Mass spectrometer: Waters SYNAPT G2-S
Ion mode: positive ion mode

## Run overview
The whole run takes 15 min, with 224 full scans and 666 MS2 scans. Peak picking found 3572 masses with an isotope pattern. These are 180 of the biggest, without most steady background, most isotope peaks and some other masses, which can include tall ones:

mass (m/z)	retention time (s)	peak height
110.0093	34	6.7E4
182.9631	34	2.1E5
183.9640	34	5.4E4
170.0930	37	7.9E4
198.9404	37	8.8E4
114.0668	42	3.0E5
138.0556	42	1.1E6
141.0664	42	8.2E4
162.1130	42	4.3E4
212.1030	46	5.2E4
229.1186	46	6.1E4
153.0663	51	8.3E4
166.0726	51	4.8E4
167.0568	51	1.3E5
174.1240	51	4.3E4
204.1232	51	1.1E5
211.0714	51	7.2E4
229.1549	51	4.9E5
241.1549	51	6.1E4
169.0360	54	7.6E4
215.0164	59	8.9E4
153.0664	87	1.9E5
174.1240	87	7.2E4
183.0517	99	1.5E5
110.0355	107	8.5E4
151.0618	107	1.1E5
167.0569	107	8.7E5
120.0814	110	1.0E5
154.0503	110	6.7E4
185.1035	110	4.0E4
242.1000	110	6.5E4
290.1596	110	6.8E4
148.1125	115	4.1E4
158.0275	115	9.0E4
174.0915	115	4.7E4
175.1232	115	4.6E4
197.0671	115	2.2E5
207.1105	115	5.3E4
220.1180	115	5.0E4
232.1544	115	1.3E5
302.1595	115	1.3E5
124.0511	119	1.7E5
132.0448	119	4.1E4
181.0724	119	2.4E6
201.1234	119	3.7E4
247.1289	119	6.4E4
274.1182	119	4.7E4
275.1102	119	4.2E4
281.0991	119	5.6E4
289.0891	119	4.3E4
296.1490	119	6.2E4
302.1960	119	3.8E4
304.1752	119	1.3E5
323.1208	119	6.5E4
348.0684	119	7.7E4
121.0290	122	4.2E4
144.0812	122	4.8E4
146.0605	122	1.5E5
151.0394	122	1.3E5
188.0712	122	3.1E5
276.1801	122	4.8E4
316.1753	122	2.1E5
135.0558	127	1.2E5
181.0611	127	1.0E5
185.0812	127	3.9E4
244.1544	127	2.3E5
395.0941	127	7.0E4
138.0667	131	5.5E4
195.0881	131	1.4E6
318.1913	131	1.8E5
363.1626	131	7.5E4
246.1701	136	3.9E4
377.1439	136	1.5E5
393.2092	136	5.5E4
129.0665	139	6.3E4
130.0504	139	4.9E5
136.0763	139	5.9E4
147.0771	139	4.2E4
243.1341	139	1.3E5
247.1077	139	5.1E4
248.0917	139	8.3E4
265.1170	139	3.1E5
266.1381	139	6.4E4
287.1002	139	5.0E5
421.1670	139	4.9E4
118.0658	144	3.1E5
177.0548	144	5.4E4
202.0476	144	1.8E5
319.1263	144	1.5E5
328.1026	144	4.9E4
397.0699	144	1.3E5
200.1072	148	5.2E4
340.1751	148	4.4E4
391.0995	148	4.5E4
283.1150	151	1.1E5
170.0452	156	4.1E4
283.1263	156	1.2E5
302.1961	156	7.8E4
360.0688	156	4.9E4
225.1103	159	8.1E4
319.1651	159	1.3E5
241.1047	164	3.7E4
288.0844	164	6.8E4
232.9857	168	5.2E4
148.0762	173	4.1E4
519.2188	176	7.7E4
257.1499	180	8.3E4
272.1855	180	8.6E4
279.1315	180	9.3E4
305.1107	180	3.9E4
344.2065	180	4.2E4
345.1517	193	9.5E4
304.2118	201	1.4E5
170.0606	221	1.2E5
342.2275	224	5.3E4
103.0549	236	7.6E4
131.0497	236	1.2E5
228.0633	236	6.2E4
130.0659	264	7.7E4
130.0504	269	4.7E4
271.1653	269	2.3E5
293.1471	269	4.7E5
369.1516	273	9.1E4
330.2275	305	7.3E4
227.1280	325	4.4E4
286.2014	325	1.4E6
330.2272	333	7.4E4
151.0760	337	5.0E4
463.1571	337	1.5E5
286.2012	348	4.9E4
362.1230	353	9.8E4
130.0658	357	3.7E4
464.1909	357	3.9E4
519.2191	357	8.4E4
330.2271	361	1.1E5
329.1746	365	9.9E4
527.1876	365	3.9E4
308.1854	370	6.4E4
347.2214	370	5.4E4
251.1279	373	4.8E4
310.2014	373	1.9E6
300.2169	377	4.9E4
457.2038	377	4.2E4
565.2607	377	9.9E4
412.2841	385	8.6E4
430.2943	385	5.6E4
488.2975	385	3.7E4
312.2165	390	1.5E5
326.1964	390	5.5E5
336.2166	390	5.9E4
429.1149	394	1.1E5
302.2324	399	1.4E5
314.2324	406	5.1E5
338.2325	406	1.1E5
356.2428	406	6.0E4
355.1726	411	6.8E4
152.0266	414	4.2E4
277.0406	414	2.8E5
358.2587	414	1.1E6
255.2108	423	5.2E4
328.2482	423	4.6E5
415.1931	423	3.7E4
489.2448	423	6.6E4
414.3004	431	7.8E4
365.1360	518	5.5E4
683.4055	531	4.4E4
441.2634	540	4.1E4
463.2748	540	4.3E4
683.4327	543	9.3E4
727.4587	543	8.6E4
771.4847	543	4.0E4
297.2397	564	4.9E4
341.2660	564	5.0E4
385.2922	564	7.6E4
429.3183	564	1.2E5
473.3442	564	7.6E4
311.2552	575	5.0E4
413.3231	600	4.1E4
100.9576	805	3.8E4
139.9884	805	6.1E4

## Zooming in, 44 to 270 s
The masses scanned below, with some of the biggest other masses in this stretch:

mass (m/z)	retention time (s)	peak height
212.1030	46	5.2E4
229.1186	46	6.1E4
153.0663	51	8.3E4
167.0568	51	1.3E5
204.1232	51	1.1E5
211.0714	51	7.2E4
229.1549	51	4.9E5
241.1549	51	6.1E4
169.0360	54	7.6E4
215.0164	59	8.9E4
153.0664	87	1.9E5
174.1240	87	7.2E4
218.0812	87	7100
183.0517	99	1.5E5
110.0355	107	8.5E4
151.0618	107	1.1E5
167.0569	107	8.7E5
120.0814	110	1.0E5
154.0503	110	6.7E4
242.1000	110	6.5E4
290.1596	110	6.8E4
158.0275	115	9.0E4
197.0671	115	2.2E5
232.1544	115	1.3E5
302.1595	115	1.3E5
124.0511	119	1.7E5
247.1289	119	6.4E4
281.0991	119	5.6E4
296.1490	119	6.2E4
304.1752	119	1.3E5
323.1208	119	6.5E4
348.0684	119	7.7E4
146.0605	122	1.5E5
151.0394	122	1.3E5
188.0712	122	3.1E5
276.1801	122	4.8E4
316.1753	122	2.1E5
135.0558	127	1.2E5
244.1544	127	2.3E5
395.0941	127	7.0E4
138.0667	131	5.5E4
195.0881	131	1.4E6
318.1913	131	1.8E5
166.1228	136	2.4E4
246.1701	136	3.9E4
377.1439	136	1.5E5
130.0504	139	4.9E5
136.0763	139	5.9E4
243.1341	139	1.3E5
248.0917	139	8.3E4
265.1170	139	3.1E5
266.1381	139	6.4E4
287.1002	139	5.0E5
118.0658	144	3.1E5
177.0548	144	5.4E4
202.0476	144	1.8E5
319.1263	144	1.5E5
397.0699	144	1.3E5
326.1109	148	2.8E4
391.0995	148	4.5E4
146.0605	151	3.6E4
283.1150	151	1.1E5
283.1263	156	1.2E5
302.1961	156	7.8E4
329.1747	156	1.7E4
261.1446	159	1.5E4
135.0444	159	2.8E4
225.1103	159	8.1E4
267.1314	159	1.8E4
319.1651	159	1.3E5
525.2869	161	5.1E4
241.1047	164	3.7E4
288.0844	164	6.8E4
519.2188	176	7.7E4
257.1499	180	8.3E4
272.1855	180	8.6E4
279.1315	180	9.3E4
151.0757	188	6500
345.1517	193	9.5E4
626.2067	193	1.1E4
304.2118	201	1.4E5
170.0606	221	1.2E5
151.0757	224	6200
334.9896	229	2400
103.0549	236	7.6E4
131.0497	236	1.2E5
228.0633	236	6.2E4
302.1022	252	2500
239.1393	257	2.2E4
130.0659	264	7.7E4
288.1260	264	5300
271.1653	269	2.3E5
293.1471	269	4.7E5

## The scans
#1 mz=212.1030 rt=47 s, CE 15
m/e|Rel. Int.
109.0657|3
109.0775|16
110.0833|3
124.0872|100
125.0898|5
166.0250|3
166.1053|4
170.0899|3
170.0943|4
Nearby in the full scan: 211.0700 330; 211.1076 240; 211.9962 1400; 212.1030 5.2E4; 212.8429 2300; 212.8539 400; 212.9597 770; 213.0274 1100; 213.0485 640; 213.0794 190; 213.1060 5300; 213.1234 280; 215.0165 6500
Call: Likely formula C9H13N3O3 ([M+H]+, ion C9H14N3O3+). (p = 0.97). Class: Carboxylic acids and derivatives.
Peaks: m/z 109.0775 C6H9N2+ | m/z 124.0872 C6H10N3+ (loss of C3H4O3)
Candidates for C9H13N3O3 [M+H]+, with the chance of each: N-Acetyl-1-methyl-histidine, CC(=O)NC(Cc1cn(C)cn1)C(=O)O (31%) | none of these (69%)

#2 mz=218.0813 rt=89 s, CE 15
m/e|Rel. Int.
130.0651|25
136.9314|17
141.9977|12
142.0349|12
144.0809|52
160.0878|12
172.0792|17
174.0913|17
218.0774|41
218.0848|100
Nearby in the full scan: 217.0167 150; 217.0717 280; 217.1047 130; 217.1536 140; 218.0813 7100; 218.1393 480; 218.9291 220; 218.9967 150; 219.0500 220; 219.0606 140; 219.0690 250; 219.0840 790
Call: Composition C12H12NO3+; not identified further. (p = 0.93).
Peaks: m/z 130.0651 C9H8N+ (loss of C3H4O3) | m/z 144.0809 C10H10N+ (loss of C2H2O3) | m/z 174.0913 C11H12NO+ (loss of CO2)
Candidates for C12H11NO3 [M+H]+, with the chance of each: 3-(indol-3-yl)-2-oxobutyric acid, CC(C(=O)C(=O)O)c1c[nH]c2ccccc12 (10%) | none of these (90%)

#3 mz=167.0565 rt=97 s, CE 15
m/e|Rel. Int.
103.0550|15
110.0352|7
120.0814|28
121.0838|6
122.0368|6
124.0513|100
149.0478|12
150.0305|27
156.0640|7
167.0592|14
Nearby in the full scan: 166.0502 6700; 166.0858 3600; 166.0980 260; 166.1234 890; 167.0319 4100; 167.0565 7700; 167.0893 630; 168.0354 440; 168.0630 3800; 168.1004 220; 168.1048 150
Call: Likely formula C6H6N4O2 ([M+H]+, ion C6H7N4O2+). (p = 0.96). Class: Imidazopyrimidines.
Peaks: m/z 110.0352 C4H4N3O+ (loss of C2H3NO) | m/z 124.0513 C5H6N3O+ (loss of HNCO) | m/z 150.0305 C6H4N3O2+ (loss of NH3)
Candidates for C6H6N4O2 [M+H]+, with the chance of each: 7-methylxanthine, Cn1cnc2nc(O)nc(O)c21 (47%) | 3-Methylxanthine, Cn1c(=O)[nH]c(=O)c2[nH]cnc21 (7%) | 9-Methylxanthine, Cn1cnc2c(=O)[nH]c(=O)[nH]c21 (4%) | none of these (42%)

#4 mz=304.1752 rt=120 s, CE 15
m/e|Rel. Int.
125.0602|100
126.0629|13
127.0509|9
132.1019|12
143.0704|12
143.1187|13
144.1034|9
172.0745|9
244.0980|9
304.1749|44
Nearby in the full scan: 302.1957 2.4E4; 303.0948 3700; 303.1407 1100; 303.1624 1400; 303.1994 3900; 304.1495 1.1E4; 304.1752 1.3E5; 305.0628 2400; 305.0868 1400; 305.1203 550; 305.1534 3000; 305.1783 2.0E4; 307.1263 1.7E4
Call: Likely the lipid CAR 7:1;O2 (C14H25NO6, [M+H]+). This scan alone may not settle the call. (p = 0.71).
Peaks: m/z 125.0602 C7H9O2+ | m/z 132.1019 C6H14NO2+ | m/z 143.0704 C7H11O3+ | m/z 144.1034 C7H14NO2+ | m/z 172.0745 C11H10NO+ | m/z 304.1749 precursor

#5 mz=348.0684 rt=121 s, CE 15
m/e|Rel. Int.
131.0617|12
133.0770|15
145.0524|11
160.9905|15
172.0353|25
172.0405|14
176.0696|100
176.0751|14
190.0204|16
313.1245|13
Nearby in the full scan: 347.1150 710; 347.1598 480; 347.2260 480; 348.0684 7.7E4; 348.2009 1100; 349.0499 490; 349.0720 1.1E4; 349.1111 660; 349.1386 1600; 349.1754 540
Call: Likely formula C14H15NO8 ([M+Na]+, ion C14H15NNaO8+). (p = 0.72). Class: Organooxygen compounds. This scan alone may not settle the call.
Peaks: m/z 172.0405 C10H6NO2+

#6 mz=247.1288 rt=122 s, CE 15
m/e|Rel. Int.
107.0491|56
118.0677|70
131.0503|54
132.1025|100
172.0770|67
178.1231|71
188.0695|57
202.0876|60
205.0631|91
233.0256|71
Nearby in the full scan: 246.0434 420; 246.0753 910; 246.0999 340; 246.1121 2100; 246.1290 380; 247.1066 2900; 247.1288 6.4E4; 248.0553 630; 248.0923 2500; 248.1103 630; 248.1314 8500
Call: Ion formula probably C10H19N2O5+. This scan alone may not settle the call. Some main peaks are unassigned, so the spectrum may be mixed.

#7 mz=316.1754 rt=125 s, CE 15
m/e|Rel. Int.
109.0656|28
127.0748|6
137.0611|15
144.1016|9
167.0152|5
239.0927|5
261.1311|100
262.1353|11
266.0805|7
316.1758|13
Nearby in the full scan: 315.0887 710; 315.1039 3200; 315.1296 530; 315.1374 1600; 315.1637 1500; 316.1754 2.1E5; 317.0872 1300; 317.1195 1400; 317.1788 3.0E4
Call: Ion formula probably C15H26NO6+.

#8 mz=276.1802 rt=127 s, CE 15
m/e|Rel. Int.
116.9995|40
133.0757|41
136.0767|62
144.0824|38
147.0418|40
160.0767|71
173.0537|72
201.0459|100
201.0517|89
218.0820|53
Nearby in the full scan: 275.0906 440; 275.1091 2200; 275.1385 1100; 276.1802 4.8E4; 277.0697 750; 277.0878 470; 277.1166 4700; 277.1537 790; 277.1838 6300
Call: Ion formula probably C13H26NO5+. The call may need more than this one scan. Some main peaks are unassigned, so the spectrum may be mixed.

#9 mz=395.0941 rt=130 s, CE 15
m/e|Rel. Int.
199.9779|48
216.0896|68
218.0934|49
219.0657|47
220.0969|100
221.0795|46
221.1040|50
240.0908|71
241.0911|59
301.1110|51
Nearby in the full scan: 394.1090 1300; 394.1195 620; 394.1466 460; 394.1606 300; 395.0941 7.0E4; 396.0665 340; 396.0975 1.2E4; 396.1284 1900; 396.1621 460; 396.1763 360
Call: Ion formula probably C16H20NaO10+. This scan alone may not settle the call. Some main peaks are unassigned, so the spectrum may be mixed.

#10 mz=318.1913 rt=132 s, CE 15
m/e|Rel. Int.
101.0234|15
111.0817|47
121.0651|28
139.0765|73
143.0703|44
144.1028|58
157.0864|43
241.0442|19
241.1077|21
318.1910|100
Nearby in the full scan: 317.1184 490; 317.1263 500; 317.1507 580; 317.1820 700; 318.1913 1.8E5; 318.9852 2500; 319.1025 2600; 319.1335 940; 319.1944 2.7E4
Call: Likely the lipid CAR 8:1;O2 (C15H27NO6, [M+H]+). (p = 0.76).
Peaks: m/z 101.0234 C4H5O3+ | m/z 111.0817 C7H11O+ | m/z 121.0651 C8H9O+ | m/z 139.0765 C8H11O2+ | m/z 143.0703 C7H11O3+ | m/z 144.1028 C7H14NO2+ | m/z 157.0864 C8H13O3+ | m/z 241.1077 C12H17O5+ | m/z 318.1910 precursor

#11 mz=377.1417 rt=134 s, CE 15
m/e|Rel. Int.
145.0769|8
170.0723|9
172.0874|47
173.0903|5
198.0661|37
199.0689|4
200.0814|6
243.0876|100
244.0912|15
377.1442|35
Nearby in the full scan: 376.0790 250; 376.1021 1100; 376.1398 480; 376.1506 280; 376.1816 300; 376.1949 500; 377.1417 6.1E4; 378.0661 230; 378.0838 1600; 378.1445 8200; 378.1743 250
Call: [M+H]+ of C17H20N4O6; best candidate, uncertain: Riboflavin, Cc1cc2nc3c(=O)[nH]c(=O)nc-3n(CC(O)C(O)C(O)CO)c2cc1C. (p = 0.57). Class: Pteridines and derivatives. This scan alone may not settle the call.
Peaks: m/z 145.0769 C9H9N2+ | m/z 170.0723 C10H8N3+ | m/z 172.0874 C10H10N3+ | m/z 198.0661 C11H8N3O+ | m/z 200.0814 C11H10N3O+ | m/z 377.1442 precursor
Candidates for C17H20N4O6 [M+H]+, with the chance of each: Riboflavin, Cc1cc2nc3c(=O)[nH]c(=O)nc-3n(CC(O)C(O)C(O)CO)c2cc1C (57%) | Cc1cc2nc(-c3nnco3)c(=O)n(CC(O)C(O)C(O)CO)c2cc1C (7%) | Cc1cc2nc3[nH]c(=O)n(CC(O)C(O)C(O)CO)c(=O)c3nc2cc1C (6%) | Cc1cc2nc3c(=O)[nH]c(=O)[nH]c3nc2cc1CCC(O)C(O)C(O)CO (4%) | Cc1cccc2c1nc1c(=O)n(C)c(=O)nc-1n2CC(O)C(O)C(O)CO (3%) | none of these (23%)

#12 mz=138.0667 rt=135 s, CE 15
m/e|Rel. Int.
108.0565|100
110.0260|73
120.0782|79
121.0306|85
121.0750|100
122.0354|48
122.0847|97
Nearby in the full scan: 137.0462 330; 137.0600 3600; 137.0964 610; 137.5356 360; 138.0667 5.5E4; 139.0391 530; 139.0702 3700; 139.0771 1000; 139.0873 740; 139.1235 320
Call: Composition C6H8N3O+; not identified further. This scan alone may not settle the call. Some main peaks are unassigned, so the spectrum may be mixed.

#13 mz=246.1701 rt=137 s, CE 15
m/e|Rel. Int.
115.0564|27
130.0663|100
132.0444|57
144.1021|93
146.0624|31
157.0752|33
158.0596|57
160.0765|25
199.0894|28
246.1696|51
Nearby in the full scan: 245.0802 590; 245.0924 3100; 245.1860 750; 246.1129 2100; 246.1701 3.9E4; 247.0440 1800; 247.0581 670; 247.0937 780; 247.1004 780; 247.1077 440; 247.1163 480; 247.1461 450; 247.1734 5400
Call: Ion formula probably C12H24NO4+. This scan alone may not settle the call. Some main peaks are unassigned, so the spectrum may be mixed.

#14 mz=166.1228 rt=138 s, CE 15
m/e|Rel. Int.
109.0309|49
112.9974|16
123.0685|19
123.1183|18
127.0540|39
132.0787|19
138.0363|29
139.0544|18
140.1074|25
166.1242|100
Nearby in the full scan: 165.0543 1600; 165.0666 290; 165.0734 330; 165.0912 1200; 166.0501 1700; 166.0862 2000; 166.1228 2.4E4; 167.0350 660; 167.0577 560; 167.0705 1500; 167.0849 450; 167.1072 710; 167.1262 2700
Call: Ion formula probably C10H16NO+. This scan alone may not settle the call. Some main peaks are unassigned, so the spectrum may be mixed.

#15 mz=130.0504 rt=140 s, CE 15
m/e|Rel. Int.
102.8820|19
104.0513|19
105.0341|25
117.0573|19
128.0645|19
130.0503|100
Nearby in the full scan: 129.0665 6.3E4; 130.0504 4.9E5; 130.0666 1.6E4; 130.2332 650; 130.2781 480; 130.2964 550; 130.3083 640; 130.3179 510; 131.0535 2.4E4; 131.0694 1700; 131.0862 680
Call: Ion formula probably C5H8NO3+. This scan alone may not settle the call.

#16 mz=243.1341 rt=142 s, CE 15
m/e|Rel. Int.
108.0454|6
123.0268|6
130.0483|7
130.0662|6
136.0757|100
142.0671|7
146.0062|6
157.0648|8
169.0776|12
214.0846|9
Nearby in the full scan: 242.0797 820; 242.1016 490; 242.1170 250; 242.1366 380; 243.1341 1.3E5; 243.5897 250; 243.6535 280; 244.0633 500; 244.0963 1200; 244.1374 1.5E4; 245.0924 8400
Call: Ion formula probably C11H19N2O4+. The call may need more than this one scan. (p = 0.77).
Peaks: m/z 108.0454 C6H6NO+ | m/z 130.0662 C9H8N+ | m/z 136.0757 C8H10NO+

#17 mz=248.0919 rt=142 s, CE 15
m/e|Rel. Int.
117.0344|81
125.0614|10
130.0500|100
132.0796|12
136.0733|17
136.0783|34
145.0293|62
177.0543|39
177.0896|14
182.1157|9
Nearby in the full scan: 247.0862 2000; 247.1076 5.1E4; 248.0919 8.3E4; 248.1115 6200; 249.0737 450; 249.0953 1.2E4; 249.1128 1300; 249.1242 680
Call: Ion formula probably C13H14NO4+. (p = 0.54).
Peaks: m/z 117.0344 C8H5O+ | m/z 130.0500 C5H8NO3+ | m/z 132.0796 C9H10N+ | m/z 145.0293 C9H5O2+ | m/z 177.0543 C10H9O3+ (loss of C3H5NO) | m/z 177.0896 C11H13O2+ (loss of C2HNO2)

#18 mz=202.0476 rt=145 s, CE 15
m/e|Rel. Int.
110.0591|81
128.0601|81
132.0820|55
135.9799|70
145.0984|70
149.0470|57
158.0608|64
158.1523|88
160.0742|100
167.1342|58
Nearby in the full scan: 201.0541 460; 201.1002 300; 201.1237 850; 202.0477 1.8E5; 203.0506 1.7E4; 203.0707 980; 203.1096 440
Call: Ion formula probably C9H9NNaO3+. Another ion of the same compound would help confirm this. Some main peaks are unassigned, so the spectrum may be mixed.

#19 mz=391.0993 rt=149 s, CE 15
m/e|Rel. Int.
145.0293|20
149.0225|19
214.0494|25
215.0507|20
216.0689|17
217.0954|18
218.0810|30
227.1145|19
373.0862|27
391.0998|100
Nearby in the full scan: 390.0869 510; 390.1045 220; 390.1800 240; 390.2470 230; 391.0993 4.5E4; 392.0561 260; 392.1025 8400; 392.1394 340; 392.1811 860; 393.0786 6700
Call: Ion formula probably C17H20NaO9+. This scan alone may not settle the call.

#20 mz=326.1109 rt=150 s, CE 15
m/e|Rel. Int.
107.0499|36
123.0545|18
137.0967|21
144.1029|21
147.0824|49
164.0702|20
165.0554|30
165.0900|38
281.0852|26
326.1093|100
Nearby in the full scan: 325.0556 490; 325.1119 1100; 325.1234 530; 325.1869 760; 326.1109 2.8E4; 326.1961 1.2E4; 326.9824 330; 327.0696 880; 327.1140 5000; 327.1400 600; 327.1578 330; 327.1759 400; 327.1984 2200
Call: Composition C15H17N3NaO4+; not identified further. This scan alone may not settle the call. (p = 0.97).
Peaks: m/z 107.0499 C7H7O+ | m/z 123.0545 C6H7N2O+ | m/z 137.0967 C9H13O+ | m/z 144.1029 C7H14NO2+ | m/z 164.0702 C9H10NO2+ | m/z 165.0554 C9H9O3+ | m/z 326.1093 precursor

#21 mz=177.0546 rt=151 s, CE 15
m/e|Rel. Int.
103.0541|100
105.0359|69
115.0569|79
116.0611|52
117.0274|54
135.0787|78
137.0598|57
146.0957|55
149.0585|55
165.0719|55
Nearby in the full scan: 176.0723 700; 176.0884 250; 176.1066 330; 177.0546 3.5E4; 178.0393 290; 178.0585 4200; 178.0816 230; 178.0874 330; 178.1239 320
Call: Ion formula probably C10H9O3+. Some main peaks are unassigned, so the spectrum may be mixed.

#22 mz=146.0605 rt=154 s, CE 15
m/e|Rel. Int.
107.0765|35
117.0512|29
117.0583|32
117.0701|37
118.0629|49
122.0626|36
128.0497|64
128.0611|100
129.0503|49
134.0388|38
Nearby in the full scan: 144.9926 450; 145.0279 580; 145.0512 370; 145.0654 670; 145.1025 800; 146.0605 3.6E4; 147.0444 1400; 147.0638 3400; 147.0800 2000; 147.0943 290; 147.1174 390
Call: Ion formula probably C9H8NO+. Some main peaks are unassigned, so the spectrum may be mixed.

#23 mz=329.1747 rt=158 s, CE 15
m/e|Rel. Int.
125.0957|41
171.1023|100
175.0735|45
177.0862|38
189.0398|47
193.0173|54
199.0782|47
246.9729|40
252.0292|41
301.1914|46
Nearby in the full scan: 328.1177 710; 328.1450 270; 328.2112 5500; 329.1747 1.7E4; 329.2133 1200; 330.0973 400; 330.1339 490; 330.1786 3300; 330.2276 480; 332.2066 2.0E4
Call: Ion formula probably C20H25O4+. Some main peaks are unassigned, so the spectrum may be mixed.

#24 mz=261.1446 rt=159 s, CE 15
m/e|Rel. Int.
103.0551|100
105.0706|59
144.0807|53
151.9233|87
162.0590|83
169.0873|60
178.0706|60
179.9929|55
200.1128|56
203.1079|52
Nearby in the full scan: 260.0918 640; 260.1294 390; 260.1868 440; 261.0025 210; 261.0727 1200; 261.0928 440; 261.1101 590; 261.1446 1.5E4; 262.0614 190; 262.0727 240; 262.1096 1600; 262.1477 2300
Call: Composition C11H21N2O5+; not identified further. This scan alone may not settle the call. Some main peaks are unassigned, so the spectrum may be mixed.

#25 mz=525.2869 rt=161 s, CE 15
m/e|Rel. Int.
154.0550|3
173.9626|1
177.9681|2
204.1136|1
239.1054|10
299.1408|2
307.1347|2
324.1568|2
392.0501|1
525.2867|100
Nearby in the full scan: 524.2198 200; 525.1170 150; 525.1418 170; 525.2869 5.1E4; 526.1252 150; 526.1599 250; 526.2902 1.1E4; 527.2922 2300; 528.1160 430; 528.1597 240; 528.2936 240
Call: Composition C22H46NaO12+; not identified further. Another ion of the same compound would help confirm this.

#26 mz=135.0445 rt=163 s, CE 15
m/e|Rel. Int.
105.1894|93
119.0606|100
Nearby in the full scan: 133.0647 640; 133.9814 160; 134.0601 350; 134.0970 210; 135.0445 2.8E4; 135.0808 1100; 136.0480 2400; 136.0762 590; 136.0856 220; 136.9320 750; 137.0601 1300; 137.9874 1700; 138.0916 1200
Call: Ion formula probably C8H7O2+. This scan alone may not settle the call.

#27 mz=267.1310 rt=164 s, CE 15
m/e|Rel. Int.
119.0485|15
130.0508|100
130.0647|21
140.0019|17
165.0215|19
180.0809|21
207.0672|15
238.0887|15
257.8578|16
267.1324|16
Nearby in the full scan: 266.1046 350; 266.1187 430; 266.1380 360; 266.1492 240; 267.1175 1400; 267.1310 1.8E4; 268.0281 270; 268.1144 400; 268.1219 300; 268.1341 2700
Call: Tentatively hexanoylglutamine, CCCCCC(=O)NC(CCC(N)=O)C(=O)O or a related isomer (C11H20N2O4, [M+Na]+). This scan alone may not settle the call. (p = 0.53).
Peaks: m/z 119.0485 C8H7O+ | m/z 130.0508 C5H8NO3+ | m/z 130.0647 C9H8N+ | m/z 267.1324 precursor
Candidates for C11H20N2O4 [M+Na]+, with the chance of each: hexanoylglutamine, CCCCCC(=O)NC(CCC(N)=O)C(=O)O (31%) | isocaproylglutamine, CC(C)CCC(=O)NC(CCC(N)=O)C(=O)O (4%) | none of these (65%)

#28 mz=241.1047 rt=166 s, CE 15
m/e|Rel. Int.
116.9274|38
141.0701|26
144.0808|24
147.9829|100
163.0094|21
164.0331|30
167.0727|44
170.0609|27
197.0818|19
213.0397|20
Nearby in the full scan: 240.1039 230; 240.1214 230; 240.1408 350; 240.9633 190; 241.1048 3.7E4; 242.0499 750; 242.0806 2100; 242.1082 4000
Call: By mass alone: 144.0808 C10H10N+, 141.0701 C11H9+.

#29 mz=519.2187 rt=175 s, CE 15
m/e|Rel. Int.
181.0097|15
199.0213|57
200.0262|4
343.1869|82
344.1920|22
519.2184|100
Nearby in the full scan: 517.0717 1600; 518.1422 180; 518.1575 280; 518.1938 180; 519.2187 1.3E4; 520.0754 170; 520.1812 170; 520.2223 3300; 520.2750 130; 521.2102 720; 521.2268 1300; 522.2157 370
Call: Likely formula C25H36O10 ([M+Na]+, ion C25H36NaO10+). (p = 0.91).
Peaks: m/z 181.0097 C6H6NaO5+ | m/z 199.0213 C6H8NaO6+ | m/z 343.1869 C19H28NaO4+ | m/z 519.2184 precursor

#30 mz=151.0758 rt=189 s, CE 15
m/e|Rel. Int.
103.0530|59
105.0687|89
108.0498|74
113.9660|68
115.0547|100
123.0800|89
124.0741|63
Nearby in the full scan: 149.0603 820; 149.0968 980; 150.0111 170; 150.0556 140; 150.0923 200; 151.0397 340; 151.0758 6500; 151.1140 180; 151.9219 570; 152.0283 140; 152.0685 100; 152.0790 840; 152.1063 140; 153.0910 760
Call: Composition C9H11O2+; not identified further. (p = 0.95).
Peaks: m/z 103.0530 C8H7+ (loss of CH4O2) | m/z 105.0687 C8H9+ (loss of CH2O2) | m/z 115.0547 C9H7+ (loss of 2 H2O) | m/z 123.0800 C8H11O+ (loss of CO)
Candidates for C9H10O2 [M+H]+, with the chance of each: 3-oxotricyclo[3.3.0.02,8]octane-1-carbaldehyde, O=CC12C3CCC1C2C(=O)C3 (14%) | 7-methyl-4,5-dihydro-3H-cyclopenta[c]pyran-1-one, CC1=CCC2=C1C(=O)OCC2 (11%) | 3,3a,6,7-tetrahydrocyclohepta[c]furan-1-one, O=C1OCC2C=CCCC=C12 (4%) | none of these (71%)

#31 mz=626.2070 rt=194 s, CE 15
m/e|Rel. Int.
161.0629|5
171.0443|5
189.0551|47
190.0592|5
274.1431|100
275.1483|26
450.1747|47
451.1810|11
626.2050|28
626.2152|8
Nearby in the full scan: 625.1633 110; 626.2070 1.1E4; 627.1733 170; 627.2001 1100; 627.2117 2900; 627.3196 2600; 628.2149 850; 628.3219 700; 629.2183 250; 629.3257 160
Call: Likely formula C28H35NO15 ([M+H]+, ion C28H36NO15+). (p = 0.93).
Peaks: m/z 171.0443 C11H7O2+ | m/z 189.0551 C11H9O3+ | m/z 274.1431 C16H20NO3+ | m/z 450.1747 C22H28NO9+ | m/z 626.2050 precursor | m/z 626.2152 precursor

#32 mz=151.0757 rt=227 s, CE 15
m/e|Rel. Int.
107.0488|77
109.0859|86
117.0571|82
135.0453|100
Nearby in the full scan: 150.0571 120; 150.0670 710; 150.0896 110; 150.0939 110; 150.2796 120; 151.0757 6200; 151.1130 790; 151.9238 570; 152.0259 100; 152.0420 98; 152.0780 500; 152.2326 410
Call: Composition C9H11O2+; not identified further. (p = 0.94).
Peaks: m/z 107.0488 C7H7O+ (loss of C2H4O) | m/z 135.0453 C8H7O2+ (loss of CH4)

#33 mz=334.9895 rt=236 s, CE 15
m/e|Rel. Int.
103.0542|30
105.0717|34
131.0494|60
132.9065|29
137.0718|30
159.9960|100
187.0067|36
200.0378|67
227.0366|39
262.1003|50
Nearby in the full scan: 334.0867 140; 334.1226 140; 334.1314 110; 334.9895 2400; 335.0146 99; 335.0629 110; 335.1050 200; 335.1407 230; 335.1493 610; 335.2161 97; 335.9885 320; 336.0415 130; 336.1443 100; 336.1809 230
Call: By mass alone: 103.0542 C8H7+. The spectrum may be mixed.

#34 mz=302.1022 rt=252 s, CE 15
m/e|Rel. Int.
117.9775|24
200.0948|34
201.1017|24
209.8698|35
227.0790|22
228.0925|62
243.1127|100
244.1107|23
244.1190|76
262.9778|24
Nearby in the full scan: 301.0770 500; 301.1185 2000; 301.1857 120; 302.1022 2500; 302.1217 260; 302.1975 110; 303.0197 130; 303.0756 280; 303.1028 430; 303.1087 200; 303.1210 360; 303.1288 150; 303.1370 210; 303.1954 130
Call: No annotation.

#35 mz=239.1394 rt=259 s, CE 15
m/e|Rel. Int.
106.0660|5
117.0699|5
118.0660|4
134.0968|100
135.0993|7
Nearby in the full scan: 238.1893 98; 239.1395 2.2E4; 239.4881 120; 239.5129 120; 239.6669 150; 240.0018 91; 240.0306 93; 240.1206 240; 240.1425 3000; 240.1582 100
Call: Likely formula C12H18N2O3 ([M+H]+, ion C12H19N2O3+). (p = 0.95). Class: Carboxylic acids and derivatives.
Peaks: m/z 106.0660 C7H8N+ | m/z 117.0699 C9H9+ | m/z 118.0660 C8H8N+ | m/z 134.0968 C9H12N+
Candidates for C12H18N2O3 [M+H]+, with the chance of each: CC(=O)NC(CCCCn1cccc1)C(=O)O (in silico) (21%) | none of these (79%)

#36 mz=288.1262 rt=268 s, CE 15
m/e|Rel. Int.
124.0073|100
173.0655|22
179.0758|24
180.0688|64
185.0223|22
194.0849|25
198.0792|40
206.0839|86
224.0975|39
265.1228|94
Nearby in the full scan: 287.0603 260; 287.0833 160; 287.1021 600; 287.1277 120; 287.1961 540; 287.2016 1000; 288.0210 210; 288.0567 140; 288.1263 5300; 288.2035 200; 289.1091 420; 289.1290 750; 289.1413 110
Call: Unknown.

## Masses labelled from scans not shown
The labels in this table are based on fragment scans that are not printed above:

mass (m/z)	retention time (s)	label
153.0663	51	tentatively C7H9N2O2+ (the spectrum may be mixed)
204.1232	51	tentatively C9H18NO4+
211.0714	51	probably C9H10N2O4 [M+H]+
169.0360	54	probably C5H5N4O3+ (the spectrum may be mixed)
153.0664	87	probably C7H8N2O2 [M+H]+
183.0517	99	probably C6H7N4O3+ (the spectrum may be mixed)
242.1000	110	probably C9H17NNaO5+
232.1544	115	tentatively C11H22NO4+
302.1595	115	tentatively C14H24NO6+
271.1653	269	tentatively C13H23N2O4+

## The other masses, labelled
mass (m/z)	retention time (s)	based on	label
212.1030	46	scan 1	probably C9H13N3O3 [M+H]+
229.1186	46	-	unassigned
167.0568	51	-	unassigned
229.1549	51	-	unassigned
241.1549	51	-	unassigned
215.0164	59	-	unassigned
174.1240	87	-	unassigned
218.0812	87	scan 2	C12H12NO3+
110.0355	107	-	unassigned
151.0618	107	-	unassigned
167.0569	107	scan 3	probably C6H6N4O2 [M+H]+
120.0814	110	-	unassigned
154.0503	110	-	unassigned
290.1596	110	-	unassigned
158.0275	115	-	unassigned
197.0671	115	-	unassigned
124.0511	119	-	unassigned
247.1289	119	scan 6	tentatively C10H19N2O5+ (the spectrum may be mixed)
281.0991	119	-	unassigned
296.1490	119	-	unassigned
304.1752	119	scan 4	likely CAR 7:1;O2, C14H25NO6 [M+H]+
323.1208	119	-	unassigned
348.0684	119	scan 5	probably C14H15NO8 [M+Na]+
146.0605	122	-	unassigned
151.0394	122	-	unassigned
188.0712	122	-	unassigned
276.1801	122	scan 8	tentatively C13H26NO5+ (the spectrum may be mixed)
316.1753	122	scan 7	tentatively C15H26NO6+
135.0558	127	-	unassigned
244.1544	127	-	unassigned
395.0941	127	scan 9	tentatively C16H20NaO10+ (the spectrum may be mixed)
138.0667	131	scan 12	probably C6H8N3O+ (the spectrum may be mixed)
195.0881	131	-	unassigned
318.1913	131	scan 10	likely CAR 8:1;O2, C15H27NO6 [M+H]+
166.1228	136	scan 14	tentatively C10H16NO+ (the spectrum may be mixed)
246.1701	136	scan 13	tentatively C12H24NO4+ (the spectrum may be mixed)
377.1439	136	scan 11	tentatively Riboflavin, C17H20N4O6 [M+H]+
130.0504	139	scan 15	tentatively C5H8NO3+
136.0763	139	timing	probably an in-source fragment of the molecule that gives 243.1341 (tentatively C11H18N2O4)
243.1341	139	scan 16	tentatively C11H19N2O4+, which with 265.1170, 287.1002 and 136.0763 fits [M+H]+ of C11H18N2O4
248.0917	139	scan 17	tentatively C13H14NO4+
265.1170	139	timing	probably [M+Na]+ of the molecule that gives 243.1341 (tentatively C11H18N2O4)
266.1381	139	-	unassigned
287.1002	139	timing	probably [M+2Na-H]+ of the molecule that gives 243.1341 (tentatively C11H18N2O4)
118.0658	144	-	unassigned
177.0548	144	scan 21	tentatively C10H9O3+ (the spectrum may be mixed)
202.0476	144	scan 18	tentatively C9H9NNaO3+ (the spectrum may be mixed)
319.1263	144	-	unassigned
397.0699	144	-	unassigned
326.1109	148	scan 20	probably C15H17N3NaO4+
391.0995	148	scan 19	tentatively C17H20NaO9+
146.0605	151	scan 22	tentatively C9H8NO+ (the spectrum may be mixed)
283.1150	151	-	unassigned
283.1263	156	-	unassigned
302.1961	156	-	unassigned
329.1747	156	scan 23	tentatively C20H25O4+ (the spectrum may be mixed)
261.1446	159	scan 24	probably C11H21N2O5+ (the spectrum may be mixed)
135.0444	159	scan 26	tentatively C8H7O2+
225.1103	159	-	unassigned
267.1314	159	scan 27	tentatively hexanoylglutamine or an isomer, C11H20N2O4 [M+Na]+
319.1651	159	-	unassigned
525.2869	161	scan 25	probably C22H46NaO12+
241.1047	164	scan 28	unassigned
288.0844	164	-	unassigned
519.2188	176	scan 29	probably C25H36O10 [M+Na]+
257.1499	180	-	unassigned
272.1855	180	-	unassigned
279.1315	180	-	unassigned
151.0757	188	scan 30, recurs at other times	C9H11O2+ (perhaps background, or a peak's tail)
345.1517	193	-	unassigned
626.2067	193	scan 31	probably C28H35NO15 [M+H]+
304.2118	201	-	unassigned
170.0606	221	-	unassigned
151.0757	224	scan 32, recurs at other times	C9H11O2+ (perhaps background, or a peak's tail)
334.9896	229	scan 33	unassigned
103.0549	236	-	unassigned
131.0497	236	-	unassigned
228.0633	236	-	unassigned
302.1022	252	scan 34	unassigned
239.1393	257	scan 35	probably C12H18N2O3 [M+H]+
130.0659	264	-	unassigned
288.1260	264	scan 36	unassigned
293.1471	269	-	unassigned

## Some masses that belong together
- At 139 s, 4 masses probably come from one molecule, C11H18N2O4: 243.1341 [M+H]+, 265.1170 [M+Na]+, 287.1002 [M+2Na-H]+ and 136.0763 fragment.